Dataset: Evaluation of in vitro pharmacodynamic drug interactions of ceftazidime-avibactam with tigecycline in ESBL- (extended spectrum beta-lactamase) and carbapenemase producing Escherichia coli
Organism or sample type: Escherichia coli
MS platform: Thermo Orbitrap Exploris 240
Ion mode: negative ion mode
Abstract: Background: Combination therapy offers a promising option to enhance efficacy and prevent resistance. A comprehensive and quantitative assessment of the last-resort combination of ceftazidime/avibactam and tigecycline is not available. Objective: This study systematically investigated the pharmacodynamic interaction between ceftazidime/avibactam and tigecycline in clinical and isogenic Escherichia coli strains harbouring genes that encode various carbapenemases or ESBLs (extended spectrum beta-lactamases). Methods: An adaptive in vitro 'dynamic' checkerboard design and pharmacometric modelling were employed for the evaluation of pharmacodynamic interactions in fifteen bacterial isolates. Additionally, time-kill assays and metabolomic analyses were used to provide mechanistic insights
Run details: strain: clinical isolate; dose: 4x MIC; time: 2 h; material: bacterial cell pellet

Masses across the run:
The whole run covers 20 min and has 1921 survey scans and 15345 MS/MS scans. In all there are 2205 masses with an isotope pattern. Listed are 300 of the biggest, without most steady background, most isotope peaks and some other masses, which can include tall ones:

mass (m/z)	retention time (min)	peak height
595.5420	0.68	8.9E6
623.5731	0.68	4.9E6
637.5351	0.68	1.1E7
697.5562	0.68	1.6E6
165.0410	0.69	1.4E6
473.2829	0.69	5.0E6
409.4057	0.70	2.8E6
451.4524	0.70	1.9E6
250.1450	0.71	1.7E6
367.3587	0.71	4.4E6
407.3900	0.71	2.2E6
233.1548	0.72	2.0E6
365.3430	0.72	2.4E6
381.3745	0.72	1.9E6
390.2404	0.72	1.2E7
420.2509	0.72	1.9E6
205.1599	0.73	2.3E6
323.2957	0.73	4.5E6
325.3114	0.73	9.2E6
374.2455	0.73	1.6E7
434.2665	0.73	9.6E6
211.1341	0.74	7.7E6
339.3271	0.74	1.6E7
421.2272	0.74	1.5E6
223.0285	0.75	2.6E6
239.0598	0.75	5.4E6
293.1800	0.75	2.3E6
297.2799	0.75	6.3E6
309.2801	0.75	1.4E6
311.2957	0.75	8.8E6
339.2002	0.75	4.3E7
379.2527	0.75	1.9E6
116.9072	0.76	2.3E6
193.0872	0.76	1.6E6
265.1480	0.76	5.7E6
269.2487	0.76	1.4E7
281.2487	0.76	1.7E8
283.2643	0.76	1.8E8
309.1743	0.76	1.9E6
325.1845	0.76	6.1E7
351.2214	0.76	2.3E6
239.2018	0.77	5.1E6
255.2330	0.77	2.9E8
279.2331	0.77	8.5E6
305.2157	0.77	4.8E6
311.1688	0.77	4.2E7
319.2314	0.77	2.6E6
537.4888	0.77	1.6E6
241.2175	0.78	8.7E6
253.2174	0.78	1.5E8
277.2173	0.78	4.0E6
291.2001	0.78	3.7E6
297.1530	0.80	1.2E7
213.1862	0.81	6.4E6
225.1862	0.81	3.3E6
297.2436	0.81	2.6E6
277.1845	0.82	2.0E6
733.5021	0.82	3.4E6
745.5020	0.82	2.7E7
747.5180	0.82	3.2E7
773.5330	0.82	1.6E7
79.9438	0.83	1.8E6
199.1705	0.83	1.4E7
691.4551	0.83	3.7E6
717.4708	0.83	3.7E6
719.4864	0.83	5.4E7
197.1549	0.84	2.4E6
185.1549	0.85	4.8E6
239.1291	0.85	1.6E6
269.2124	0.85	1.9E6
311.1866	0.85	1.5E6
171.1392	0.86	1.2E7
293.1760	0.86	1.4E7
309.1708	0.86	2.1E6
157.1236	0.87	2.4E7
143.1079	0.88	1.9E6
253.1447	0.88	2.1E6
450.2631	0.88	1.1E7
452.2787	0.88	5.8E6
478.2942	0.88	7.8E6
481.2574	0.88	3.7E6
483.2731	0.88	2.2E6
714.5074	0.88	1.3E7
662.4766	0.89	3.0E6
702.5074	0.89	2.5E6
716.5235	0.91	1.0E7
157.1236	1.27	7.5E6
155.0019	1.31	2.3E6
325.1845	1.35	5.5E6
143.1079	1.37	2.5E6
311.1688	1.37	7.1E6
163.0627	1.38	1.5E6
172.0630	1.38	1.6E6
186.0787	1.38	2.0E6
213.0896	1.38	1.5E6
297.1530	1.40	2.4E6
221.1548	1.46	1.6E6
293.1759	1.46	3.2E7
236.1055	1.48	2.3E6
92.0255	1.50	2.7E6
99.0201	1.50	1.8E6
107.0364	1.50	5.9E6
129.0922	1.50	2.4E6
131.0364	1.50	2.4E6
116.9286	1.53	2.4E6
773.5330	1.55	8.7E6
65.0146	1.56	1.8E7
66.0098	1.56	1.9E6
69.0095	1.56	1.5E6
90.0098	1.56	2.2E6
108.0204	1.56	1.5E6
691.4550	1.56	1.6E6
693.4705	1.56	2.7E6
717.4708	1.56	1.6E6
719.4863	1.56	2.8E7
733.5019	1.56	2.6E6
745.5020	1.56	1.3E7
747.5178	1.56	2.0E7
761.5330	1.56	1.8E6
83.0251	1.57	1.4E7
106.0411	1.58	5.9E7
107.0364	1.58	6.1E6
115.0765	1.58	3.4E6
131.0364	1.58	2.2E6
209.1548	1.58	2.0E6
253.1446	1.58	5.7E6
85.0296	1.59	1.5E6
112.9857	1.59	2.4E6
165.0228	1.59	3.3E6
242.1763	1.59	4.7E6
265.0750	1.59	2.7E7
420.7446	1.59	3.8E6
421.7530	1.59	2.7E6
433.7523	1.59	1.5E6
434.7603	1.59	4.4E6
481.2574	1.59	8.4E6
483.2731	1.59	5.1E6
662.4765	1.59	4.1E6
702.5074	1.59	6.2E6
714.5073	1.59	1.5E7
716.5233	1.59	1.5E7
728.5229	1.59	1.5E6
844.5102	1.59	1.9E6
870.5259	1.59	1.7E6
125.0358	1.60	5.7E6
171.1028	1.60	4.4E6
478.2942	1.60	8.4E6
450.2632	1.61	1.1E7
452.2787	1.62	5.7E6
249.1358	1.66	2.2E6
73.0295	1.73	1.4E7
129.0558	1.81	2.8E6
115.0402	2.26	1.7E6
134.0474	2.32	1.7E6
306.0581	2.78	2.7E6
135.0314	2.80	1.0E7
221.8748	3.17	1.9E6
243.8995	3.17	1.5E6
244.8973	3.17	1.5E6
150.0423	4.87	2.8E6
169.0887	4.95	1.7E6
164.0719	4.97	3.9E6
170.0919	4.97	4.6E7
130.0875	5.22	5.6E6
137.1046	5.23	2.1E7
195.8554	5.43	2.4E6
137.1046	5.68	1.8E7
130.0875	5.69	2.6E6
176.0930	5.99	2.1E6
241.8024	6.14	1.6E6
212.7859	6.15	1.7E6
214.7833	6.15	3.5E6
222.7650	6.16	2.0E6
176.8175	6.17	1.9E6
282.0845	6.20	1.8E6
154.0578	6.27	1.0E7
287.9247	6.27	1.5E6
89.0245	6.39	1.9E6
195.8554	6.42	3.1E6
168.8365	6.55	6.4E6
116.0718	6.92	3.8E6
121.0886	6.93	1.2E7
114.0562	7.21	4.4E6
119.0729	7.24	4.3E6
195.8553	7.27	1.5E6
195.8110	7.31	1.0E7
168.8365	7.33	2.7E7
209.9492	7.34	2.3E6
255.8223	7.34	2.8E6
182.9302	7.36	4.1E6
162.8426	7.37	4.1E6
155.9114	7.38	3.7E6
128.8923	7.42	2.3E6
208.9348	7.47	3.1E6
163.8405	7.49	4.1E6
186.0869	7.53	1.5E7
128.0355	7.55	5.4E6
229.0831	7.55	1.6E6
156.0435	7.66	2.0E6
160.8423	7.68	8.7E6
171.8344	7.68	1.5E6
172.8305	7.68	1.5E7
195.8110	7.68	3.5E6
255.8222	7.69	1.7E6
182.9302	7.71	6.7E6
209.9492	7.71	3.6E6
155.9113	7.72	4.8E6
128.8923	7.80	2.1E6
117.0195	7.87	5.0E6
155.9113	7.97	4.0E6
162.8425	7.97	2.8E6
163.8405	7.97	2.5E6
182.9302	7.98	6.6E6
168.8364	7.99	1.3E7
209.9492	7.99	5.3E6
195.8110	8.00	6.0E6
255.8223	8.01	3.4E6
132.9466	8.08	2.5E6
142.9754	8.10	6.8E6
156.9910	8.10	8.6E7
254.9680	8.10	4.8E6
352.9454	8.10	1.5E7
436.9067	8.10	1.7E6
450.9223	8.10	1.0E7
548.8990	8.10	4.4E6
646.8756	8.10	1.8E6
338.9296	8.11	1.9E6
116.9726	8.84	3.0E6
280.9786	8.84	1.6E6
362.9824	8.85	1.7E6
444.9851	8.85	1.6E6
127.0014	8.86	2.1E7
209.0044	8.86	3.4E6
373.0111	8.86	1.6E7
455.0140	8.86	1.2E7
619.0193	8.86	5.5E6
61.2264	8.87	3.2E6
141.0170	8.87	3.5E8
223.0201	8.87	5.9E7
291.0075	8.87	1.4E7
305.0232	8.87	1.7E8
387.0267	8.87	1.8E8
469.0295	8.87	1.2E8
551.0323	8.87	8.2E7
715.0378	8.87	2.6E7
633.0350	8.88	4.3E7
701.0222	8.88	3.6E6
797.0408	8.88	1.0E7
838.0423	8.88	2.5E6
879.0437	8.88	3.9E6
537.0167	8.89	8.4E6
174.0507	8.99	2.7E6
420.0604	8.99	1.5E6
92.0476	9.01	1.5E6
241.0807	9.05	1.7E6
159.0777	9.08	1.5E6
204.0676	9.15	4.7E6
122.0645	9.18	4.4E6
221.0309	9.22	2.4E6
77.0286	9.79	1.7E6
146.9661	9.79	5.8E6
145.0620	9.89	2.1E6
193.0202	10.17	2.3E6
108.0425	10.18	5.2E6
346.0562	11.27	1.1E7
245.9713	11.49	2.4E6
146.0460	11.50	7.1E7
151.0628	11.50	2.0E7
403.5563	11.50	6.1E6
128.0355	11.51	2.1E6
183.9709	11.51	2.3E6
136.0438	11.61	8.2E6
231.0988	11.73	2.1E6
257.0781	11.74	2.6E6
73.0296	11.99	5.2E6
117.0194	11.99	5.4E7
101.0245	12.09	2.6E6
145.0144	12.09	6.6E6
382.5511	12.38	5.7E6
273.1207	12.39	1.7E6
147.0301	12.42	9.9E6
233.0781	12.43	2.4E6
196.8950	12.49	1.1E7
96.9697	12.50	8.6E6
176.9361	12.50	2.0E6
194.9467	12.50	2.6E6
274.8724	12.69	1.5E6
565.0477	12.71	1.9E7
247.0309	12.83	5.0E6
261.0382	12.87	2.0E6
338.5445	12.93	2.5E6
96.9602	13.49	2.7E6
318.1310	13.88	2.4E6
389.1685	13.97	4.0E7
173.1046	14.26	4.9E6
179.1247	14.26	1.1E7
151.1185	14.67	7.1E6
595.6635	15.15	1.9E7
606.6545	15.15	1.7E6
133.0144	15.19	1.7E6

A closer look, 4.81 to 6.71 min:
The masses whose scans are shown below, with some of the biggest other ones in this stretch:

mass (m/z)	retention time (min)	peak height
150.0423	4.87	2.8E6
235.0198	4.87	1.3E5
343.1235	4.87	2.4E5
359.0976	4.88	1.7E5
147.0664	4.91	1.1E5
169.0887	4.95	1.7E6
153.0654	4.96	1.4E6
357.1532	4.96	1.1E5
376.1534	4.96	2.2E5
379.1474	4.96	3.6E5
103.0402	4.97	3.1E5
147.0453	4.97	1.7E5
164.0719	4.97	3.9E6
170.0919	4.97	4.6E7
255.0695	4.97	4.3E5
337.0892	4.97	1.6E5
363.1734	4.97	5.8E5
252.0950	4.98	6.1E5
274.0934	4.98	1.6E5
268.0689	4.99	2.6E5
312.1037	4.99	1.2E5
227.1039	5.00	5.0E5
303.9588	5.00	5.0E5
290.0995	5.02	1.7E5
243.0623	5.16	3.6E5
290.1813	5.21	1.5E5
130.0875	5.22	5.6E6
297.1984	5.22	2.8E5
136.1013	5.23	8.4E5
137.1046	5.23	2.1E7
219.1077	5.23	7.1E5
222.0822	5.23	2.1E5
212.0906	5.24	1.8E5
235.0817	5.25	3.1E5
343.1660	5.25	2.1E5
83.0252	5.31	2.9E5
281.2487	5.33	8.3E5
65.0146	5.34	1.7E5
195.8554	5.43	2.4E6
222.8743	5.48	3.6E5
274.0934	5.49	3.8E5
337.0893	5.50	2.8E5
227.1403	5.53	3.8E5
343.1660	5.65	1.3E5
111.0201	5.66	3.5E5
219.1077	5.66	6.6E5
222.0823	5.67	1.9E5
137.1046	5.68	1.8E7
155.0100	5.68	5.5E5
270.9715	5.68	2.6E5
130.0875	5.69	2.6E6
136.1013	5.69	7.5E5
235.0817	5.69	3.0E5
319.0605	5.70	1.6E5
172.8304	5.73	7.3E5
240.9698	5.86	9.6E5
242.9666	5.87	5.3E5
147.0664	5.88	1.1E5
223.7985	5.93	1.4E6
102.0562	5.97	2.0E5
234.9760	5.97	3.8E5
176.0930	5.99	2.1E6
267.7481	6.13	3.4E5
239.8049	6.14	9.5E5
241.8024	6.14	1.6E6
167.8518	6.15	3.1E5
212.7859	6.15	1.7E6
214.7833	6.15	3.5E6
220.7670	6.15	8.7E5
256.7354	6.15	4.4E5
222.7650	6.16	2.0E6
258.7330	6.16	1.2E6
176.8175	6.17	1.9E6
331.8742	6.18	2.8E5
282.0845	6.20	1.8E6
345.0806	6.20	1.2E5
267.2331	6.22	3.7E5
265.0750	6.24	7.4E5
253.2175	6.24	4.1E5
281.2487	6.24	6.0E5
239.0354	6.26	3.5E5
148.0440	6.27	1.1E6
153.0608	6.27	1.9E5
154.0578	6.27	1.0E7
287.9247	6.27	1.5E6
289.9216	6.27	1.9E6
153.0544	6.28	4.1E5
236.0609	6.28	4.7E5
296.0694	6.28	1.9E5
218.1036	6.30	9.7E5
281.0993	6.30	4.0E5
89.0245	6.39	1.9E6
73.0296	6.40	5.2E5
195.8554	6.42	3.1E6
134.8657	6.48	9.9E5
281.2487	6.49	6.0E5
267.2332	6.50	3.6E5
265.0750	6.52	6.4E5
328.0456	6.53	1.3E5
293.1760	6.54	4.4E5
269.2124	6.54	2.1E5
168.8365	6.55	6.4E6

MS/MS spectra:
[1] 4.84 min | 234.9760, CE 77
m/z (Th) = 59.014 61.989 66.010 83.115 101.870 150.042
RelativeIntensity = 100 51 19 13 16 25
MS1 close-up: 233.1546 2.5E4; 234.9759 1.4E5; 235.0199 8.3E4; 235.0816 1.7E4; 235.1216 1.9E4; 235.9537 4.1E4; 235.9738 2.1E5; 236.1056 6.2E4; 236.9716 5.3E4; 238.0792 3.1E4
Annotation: Candidate ion formulas, none certain: C6H4ClN2O6- 0.19.

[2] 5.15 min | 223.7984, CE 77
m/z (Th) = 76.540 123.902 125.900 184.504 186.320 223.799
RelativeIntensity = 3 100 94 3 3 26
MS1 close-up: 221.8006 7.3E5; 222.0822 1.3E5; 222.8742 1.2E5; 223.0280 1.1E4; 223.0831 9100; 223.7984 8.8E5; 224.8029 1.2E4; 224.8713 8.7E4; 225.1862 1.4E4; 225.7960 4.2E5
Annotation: Reads as inorganic or metal-containing ion. This scan alone may not settle the call.

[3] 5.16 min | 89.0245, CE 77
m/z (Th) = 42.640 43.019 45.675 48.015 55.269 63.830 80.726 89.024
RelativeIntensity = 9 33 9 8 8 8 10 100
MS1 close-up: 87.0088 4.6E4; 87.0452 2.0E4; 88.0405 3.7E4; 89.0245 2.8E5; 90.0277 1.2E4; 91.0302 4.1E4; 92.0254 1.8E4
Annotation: Composition C3H5O3-; not identified further. This scan alone may not settle the call.

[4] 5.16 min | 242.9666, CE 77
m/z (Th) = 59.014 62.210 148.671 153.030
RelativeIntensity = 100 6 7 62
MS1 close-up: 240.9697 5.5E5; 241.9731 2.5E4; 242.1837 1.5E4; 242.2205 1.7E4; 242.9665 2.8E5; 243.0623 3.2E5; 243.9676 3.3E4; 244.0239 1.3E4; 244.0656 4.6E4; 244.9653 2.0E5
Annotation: Ion formula probably C9H8BrO3-. This scan alone may not settle the call. The spectrum may be mixed.
Peaks:
59.014 C2H3O2- (C7H5BrO lost)

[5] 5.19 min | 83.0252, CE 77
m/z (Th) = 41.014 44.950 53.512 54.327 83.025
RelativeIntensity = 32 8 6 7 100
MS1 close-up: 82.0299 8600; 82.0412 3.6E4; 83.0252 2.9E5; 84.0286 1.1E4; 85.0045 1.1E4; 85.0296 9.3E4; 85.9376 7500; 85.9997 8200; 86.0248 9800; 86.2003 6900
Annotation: Composition C3H3N2O-; not identified further.

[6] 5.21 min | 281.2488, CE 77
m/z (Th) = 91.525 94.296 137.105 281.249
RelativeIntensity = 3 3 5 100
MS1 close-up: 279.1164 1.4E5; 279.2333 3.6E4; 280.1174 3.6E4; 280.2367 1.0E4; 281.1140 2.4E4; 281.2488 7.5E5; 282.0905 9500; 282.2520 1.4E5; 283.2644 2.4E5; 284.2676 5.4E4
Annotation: Composition C18H33O2-; not identified further. This scan alone may not settle the call.

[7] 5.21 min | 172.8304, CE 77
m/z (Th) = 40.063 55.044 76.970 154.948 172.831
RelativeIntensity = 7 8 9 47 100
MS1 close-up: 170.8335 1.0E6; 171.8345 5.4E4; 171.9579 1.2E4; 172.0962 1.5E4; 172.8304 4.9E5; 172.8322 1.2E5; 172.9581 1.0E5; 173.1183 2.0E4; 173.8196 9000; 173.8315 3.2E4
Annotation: Reads as inorganic or metal-containing ion.

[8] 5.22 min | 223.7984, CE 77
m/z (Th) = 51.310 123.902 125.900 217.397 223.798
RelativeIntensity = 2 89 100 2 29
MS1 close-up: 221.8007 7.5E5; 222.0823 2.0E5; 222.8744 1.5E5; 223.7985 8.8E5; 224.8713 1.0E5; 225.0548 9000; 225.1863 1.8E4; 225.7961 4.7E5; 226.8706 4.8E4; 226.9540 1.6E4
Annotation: Reads as inorganic or metal-containing ion. This scan alone may not settle the call.

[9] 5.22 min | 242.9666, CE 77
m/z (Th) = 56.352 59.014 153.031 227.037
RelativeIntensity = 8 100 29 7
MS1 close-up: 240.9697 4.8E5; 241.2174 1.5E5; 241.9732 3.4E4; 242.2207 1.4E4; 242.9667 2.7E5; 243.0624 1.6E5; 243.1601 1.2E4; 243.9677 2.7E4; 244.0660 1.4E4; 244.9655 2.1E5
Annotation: Ion formula probably C9H8BrO3-. This scan alone may not settle the call.
Peaks:
59.014 C2H3O2- (C7H5BrO lost)

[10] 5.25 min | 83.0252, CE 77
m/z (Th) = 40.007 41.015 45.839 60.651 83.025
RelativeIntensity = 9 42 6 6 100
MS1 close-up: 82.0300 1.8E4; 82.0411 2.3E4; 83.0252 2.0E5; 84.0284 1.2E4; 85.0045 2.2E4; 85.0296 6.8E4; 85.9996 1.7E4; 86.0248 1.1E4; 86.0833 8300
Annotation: C3H3N2O-; most likely C3H4N2O as [M-H]-. No structure assigned.
Chance of each structure for C3H4N2O [M-H]-:
N-cyanoacetamide, CC(=O)NC#N 45%
none of these 55%

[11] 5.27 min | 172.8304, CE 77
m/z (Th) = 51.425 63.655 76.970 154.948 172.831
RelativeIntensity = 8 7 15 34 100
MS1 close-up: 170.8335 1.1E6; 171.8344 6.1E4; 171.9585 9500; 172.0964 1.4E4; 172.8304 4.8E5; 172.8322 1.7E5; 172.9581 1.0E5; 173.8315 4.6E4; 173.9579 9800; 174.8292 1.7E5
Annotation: Reads as inorganic or metal-containing ion. This scan alone may not settle the call.

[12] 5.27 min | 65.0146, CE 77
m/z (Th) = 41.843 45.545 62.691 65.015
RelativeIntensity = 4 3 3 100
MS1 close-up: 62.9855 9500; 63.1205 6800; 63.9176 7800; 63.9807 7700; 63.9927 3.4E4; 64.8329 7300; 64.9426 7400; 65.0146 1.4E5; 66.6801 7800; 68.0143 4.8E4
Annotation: Ion formula probably C3HN2-. This scan alone may not settle the call.

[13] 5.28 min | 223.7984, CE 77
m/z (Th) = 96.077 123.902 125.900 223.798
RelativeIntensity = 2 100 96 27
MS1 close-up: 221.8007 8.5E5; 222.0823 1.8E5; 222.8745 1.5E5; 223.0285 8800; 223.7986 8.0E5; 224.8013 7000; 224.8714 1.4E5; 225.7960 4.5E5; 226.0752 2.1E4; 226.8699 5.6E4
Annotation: Reads as inorganic or metal-containing ion. This scan alone may not settle the call.

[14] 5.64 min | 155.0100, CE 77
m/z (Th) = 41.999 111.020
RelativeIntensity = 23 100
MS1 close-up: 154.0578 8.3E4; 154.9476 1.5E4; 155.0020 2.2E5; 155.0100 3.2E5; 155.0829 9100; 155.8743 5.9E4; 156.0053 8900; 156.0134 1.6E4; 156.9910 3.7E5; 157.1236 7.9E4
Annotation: C5H3N2O4-; most likely C5H4N2O4 as [M-H]-. No structure assigned.
Peaks:
41.999 CNO- (C4H3NO3 lost)
111.020 C4H3N2O2- (CO2 lost)
Chance of each structure for C5H4N2O4 [M-H]-:
Orotic acid, O=C(O)c1cc(O)nc(O)n1 36%
none of these 64%

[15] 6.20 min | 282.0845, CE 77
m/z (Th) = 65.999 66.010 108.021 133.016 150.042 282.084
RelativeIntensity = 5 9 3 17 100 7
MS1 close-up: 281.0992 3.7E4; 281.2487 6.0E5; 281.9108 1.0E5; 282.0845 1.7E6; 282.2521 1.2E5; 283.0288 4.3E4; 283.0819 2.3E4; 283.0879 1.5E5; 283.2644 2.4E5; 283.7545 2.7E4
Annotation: Likely Guanosine, Nc1nc2c(ncn2C2OC(CO)C(O)C2O)c(=O)[nH]1 (C10H13N5O5, [M-H]-). Class: Purine nucleosides.
Peaks:
65.999 C3NO-
150.042 C5H4N5O- (C5H8O4 lost)
282.084 C10H12N5O5- (precursor)
Chance of each structure for C10H13N5O5 [M-H]-:
Guanosine, Nc1nc2c(ncn2C2OC(CO)C(O)C2O)c(=O)[nH]1 83%
none of these 17%

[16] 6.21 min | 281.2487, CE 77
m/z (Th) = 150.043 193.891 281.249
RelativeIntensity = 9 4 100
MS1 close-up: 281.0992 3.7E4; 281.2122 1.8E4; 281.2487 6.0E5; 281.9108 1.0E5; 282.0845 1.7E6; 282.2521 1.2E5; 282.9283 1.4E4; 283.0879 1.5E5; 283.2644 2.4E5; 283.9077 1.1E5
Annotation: Composition C18H33O2-; not identified further. This scan alone may not settle the call.

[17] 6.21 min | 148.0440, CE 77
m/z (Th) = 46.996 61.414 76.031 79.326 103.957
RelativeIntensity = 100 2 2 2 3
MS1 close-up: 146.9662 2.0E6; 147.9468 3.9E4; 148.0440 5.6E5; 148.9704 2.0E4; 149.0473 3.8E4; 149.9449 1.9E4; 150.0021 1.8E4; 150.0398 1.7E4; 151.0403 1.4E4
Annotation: [M-H]- of C5H11NO2S; best candidate, uncertain: Methionine, CSCCC(N)C(=O)O.
Peaks:
46.996 CH3S- (C4H7NO2 lost)
Chance of each structure for C5H11NO2S [M-H]-:
Methionine, CSCCC(N)C(=O)O 60%
3-amino-3-methyl-2-sulfanylbutanoic acid, CC(C)(N)C(S)C(=O)O 5%
none of these 35%

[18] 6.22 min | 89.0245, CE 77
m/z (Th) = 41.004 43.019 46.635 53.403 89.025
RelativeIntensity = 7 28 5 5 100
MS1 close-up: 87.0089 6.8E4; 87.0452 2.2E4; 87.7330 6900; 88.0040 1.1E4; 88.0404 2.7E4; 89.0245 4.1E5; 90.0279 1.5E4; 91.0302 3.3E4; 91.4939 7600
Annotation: Composition C3H5O3-; not identified further.
Peaks:
41.004 C2HO- (CH4O2 lost)
43.019 C2H3O- (CH2O2 lost)
89.025 C3H5O3- (precursor)

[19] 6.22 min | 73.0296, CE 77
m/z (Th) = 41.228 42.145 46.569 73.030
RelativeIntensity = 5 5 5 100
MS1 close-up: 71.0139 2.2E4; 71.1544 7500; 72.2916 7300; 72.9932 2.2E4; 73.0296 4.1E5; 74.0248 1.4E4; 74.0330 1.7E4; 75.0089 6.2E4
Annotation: Composition C3H5O2-; not identified further. This scan alone may not settle the call.

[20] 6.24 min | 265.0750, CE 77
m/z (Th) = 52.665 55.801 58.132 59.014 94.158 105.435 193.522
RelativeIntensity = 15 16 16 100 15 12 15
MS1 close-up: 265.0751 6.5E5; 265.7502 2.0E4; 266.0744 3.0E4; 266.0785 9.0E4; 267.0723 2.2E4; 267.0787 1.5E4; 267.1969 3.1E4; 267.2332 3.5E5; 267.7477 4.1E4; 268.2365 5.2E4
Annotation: Ion formula probably C10H17O6S-. This scan alone may not settle the call.
Peaks:
59.014 C2H3O2-

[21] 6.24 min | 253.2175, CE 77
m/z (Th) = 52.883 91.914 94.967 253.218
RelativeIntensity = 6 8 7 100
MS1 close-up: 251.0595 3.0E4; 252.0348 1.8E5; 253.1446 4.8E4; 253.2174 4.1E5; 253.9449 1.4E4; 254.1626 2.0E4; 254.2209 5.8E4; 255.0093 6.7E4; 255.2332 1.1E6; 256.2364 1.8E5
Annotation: Composition C16H29O2-; not identified further. This scan alone may not settle the call.

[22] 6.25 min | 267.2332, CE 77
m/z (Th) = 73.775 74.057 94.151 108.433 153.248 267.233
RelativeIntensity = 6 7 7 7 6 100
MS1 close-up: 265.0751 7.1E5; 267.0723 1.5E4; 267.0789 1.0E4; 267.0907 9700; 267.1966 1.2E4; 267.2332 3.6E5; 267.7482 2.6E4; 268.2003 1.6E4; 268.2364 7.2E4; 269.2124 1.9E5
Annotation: Ion formula probably C17H31O2-. This scan alone may not settle the call.

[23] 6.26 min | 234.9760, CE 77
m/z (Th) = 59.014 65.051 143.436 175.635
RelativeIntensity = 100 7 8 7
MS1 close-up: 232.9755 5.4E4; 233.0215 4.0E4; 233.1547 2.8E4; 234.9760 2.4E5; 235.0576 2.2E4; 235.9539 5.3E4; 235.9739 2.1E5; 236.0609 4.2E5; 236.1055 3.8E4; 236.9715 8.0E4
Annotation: Reads as inorganic or metal-containing ion. This scan alone may not settle the call.

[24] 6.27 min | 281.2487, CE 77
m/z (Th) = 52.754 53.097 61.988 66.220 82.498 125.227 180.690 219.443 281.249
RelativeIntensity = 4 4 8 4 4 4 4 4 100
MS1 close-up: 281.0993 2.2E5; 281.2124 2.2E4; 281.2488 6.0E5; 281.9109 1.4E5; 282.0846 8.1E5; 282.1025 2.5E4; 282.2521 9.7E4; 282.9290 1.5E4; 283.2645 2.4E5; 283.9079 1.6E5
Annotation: Composition C18H33O2-; not identified further. This scan alone may not settle the call.

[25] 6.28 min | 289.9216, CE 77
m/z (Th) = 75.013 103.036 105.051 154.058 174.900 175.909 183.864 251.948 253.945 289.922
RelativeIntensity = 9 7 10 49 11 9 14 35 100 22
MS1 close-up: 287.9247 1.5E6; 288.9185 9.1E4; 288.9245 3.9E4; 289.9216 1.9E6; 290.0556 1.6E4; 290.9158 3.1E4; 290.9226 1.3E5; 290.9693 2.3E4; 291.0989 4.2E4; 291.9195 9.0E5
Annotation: Reads as inorganic or metal-containing ion.

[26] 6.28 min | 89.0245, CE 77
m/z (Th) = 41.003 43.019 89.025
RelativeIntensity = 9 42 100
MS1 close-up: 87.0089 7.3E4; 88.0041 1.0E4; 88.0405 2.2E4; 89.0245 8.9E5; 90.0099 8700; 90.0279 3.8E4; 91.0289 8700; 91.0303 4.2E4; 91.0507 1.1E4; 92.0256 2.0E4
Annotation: Composition C3H5O3-; not identified further.
Peaks:
41.003 C2HO- (CH4O2 lost)
43.019 C2H3O- (CH2O2 lost)
89.025 C3H5O3- (precursor)

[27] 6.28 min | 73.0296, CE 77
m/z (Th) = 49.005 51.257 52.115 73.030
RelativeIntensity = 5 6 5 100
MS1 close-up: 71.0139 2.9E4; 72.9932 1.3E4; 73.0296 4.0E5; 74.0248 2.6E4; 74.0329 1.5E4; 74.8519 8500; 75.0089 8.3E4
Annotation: Composition C3H5O2-; not identified further. This scan alone may not settle the call.

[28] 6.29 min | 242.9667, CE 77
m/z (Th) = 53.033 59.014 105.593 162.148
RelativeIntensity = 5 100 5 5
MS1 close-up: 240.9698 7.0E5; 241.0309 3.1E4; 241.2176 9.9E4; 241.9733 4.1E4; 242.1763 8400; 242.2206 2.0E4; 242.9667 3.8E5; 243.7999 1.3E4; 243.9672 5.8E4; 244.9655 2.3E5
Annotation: C9H8BrO3-; most likely C9H9BrO3 as [M-H]-. No structure assigned. This scan alone may not settle the call.
Peaks:
59.014 C2H3O2- (C7H5BrO lost)
Chance of each structure for C9H9BrO3 [M-H]-:
(3-bromo-4-hydroxyphenyl)methyl acetate, CC(=O)OCc1ccc(O)c(Br)c1 11%
(3-bromo-2-hydroxyphenyl)methyl acetate, CC(=O)OCc1cccc(Br)c1O 3%
none of these 86%

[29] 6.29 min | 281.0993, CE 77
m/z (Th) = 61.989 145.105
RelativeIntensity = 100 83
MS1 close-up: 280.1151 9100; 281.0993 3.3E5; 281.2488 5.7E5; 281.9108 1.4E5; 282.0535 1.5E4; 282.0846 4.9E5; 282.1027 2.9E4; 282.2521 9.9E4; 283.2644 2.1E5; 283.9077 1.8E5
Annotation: Ion formula probably C9H17N2O8-. This scan alone may not settle the call. The spectrum may be mixed.

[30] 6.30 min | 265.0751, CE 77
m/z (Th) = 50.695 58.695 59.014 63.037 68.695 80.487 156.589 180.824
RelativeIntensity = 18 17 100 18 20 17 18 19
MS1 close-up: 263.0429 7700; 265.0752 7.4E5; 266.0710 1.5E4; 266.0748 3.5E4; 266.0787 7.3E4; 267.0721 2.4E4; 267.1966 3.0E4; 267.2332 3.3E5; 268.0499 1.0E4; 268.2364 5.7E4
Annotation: Ion formula probably C10H17O6S-. Much of the strong signal is not assigned to this ion.

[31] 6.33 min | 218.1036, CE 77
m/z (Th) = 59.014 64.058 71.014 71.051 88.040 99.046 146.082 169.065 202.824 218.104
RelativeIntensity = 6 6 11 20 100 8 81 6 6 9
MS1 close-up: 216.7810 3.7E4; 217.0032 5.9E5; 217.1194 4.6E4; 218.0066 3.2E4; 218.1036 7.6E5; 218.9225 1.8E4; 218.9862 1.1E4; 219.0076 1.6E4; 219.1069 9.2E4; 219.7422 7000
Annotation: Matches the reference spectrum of pantothenic acid. Formula C9H17NO5, ion [M-H]-, structure CC(C)(CO)C(O)C(=O)NCCC(=O)O. Belongs to Organic oxygen compounds > Organooxygen compounds.
Peaks:
59.014 C2H3O2- acetate or sugar cross-ring ion
71.014 C3H3O2- (C6H13NO3 lost)
71.051 C4H7O- (C5H9NO4 lost)
88.040 C3H6NO2- (C6H10O3 lost)
99.046 C5H7O2- (C4H9NO3 lost)
146.082 C6H12NO3- (C3H4O2 lost)
218.104 C9H16NO5- (precursor)

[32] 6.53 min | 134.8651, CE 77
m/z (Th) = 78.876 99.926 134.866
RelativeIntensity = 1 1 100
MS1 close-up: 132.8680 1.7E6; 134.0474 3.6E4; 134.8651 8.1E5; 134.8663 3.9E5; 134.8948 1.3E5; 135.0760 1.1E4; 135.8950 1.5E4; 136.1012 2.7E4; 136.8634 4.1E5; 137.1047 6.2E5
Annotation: Reads as inorganic or metal-containing ion. This scan alone may not settle the call.

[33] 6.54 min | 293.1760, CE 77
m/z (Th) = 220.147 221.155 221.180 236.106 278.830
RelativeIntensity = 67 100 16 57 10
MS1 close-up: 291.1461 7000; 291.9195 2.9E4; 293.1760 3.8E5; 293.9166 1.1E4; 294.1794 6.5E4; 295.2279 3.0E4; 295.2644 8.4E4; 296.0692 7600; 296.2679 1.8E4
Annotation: Candidate ion formulas, none certain: C17H25O4- 0.88. The first would be C15H22O2 as [M+CH3COO]-.

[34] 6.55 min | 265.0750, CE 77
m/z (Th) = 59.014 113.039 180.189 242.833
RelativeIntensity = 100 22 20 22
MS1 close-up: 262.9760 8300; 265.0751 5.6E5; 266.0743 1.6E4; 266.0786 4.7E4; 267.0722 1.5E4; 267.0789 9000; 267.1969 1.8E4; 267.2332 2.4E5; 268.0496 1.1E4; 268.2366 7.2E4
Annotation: Ion formula probably C10H17O6S-. This scan alone may not settle the call.
Peaks:
59.014 C2H3O2-
113.039 C9H5-

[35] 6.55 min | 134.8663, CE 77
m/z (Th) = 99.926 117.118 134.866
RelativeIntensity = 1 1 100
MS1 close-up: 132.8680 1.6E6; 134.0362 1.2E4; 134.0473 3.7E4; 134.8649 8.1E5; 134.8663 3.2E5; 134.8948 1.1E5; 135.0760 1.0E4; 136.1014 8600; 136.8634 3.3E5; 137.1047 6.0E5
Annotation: Reads as inorganic or metal-containing ion. This scan alone may not settle the call.

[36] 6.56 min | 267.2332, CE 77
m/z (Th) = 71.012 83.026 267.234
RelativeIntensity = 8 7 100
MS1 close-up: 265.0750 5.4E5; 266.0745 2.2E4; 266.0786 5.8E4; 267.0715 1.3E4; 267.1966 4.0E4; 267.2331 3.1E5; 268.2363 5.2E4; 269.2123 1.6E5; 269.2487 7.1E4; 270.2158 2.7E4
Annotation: Ion formula probably C17H31O2-. This scan alone may not settle the call.

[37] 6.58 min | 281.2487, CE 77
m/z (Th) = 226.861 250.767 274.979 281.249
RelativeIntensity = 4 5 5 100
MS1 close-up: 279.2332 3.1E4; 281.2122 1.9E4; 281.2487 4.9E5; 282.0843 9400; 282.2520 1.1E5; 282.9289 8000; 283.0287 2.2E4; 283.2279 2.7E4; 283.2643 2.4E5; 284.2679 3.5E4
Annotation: Composition C18H33O2-; not identified further.

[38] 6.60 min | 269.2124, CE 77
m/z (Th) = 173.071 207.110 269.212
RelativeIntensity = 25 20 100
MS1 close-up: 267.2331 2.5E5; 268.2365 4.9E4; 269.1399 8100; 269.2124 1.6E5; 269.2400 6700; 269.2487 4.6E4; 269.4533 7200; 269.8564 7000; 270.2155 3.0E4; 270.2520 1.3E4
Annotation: Ion formula probably C16H29O3-. This scan alone may not settle the call.

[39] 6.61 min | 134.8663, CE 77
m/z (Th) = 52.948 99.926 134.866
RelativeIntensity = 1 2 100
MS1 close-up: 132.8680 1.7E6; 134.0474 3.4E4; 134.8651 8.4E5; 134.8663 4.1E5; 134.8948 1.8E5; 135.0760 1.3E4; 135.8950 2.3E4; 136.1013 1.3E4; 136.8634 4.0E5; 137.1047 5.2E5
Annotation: Reads as inorganic or metal-containing ion. This scan alone may not settle the call.

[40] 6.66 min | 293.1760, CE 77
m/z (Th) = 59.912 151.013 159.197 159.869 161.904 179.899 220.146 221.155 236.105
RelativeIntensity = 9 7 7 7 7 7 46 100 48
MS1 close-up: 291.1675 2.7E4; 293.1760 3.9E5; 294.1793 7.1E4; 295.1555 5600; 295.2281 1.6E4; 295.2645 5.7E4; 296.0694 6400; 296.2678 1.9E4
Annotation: Candidate ion formulas, none certain: C17H25O4- 0.88.

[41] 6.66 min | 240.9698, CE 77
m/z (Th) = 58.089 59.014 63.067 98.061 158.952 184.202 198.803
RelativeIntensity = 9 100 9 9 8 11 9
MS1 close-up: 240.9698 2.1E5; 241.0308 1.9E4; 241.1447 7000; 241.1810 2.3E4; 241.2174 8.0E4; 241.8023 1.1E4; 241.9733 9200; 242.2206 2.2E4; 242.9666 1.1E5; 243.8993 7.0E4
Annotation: Unassigned.

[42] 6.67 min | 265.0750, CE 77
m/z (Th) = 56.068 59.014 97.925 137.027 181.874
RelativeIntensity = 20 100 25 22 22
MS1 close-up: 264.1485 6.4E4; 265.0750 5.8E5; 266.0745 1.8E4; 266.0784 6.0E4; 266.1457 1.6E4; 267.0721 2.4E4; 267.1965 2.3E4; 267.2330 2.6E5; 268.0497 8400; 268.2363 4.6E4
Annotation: Ion formula probably C10H17O6S-.
Peaks:
59.014 C2H3O2-
137.027 C4H9O3S- (C6H8O3 lost)

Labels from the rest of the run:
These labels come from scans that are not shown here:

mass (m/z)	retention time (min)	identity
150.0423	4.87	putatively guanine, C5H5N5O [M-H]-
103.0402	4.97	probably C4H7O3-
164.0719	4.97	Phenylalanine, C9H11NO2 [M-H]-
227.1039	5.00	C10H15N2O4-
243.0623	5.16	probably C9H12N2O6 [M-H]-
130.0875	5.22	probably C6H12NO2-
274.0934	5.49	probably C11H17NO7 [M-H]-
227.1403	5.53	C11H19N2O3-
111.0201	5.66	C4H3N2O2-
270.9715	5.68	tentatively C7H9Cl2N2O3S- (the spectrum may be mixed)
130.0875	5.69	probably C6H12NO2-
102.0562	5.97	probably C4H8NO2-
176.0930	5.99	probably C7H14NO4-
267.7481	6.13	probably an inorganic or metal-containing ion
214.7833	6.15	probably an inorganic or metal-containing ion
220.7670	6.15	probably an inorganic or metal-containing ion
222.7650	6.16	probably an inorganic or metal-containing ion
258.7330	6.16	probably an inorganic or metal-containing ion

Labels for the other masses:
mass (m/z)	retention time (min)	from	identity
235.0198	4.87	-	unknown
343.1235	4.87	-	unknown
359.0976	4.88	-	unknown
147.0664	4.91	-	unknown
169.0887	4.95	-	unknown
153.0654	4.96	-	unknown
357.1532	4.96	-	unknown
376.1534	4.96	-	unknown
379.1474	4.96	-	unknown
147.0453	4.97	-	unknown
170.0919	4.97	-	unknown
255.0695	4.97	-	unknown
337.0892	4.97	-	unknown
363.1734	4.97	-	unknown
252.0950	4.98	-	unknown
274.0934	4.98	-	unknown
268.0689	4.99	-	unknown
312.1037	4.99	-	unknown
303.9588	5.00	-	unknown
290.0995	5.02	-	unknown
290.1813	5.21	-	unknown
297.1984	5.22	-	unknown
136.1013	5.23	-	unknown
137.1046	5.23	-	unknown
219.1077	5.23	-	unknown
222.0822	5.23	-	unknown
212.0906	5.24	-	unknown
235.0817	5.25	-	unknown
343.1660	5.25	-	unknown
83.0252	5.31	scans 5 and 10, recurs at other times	probably C3H4N2O [M-H]- (perhaps background, or a peak's tail)
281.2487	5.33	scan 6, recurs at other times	probably C18H33O2- (perhaps background, or a peak's tail)
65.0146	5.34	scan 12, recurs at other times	tentatively C3HN2- (perhaps background, or a peak's tail)
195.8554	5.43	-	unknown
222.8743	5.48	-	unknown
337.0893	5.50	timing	probably [M+NO3]- of the molecule that gives 274.0934 (C11H17NO7)
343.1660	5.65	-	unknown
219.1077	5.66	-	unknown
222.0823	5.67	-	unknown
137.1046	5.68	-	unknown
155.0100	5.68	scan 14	probably C5H4N2O4 [M-H]-
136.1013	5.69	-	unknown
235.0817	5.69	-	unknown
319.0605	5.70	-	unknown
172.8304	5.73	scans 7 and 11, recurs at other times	probably an inorganic or metal-containing ion (perhaps background, or a peak's tail)
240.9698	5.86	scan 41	unknown
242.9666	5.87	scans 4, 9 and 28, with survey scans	probably an isotope peak of 240.9698, and not the ion that its scan alone suggests
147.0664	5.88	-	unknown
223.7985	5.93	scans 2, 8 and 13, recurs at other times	probably an inorganic or metal-containing ion (perhaps background, or a peak's tail)
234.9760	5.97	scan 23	probably an inorganic or metal-containing ion
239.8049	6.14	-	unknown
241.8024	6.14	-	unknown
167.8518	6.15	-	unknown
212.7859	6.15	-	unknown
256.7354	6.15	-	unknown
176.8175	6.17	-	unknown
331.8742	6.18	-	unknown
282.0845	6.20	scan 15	likely Guanosine, C10H13N5O5 [M-H]-
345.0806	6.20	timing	probably [M+NO3]- of the molecule that gives 282.0845 (likely Guanosine)
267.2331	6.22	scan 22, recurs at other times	tentatively C17H31O2- (perhaps background, or a peak's tail)
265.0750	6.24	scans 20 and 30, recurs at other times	tentatively C10H17O6S- (perhaps background, or a peak's tail)
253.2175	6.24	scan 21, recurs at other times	probably C16H29O2- (perhaps background, or a peak's tail)
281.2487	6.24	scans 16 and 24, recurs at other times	probably C18H33O2- (perhaps background, or a peak's tail)
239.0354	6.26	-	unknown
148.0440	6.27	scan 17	tentatively Methionine, C5H11NO2S [M-H]-
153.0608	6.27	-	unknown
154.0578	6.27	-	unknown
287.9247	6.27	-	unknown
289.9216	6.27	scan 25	probably an inorganic or metal-containing ion
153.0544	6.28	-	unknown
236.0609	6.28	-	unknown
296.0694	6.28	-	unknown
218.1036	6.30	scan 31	putatively pantothenic acid, C9H17NO5 [M-H]-
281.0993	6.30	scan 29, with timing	probably [M+NO3]- of the molecule that gives 218.1036 (putatively pantothenic acid)
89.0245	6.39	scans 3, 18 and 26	probably C3H5O3-
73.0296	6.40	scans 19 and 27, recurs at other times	probably C3H5O2- (perhaps background, or a peak's tail)
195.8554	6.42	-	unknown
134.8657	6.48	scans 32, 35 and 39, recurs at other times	probably an inorganic or metal-containing ion (perhaps background, or a peak's tail)
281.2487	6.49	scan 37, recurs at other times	probably C18H33O2- (perhaps background, or a peak's tail)
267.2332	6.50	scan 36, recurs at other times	tentatively C17H31O2- (perhaps background, or a peak's tail)
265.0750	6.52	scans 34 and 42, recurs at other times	tentatively C10H17O6S- (perhaps background, or a peak's tail)
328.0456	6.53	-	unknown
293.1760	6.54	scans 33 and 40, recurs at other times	unknown (perhaps background, or a peak's tail)
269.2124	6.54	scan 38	tentatively C16H29O3-
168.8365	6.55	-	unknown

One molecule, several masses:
- At 5.49 min, 2 masses probably come from one molecule, C11H17NO7: 274.0934 [M-H]- and 337.0893 [M+NO3]-.
- At 6.20 min, 2 masses probably come from one molecule, likely Guanosine (C10H13N5O5): 282.0845 [M-H]- and 345.0806 [M+NO3]-.
- At 6.30 min, 2 masses probably come from one molecule, putatively pantothenic acid (C9H17NO5): 218.1036 [M-H]- and 281.0993 [M+NO3]-.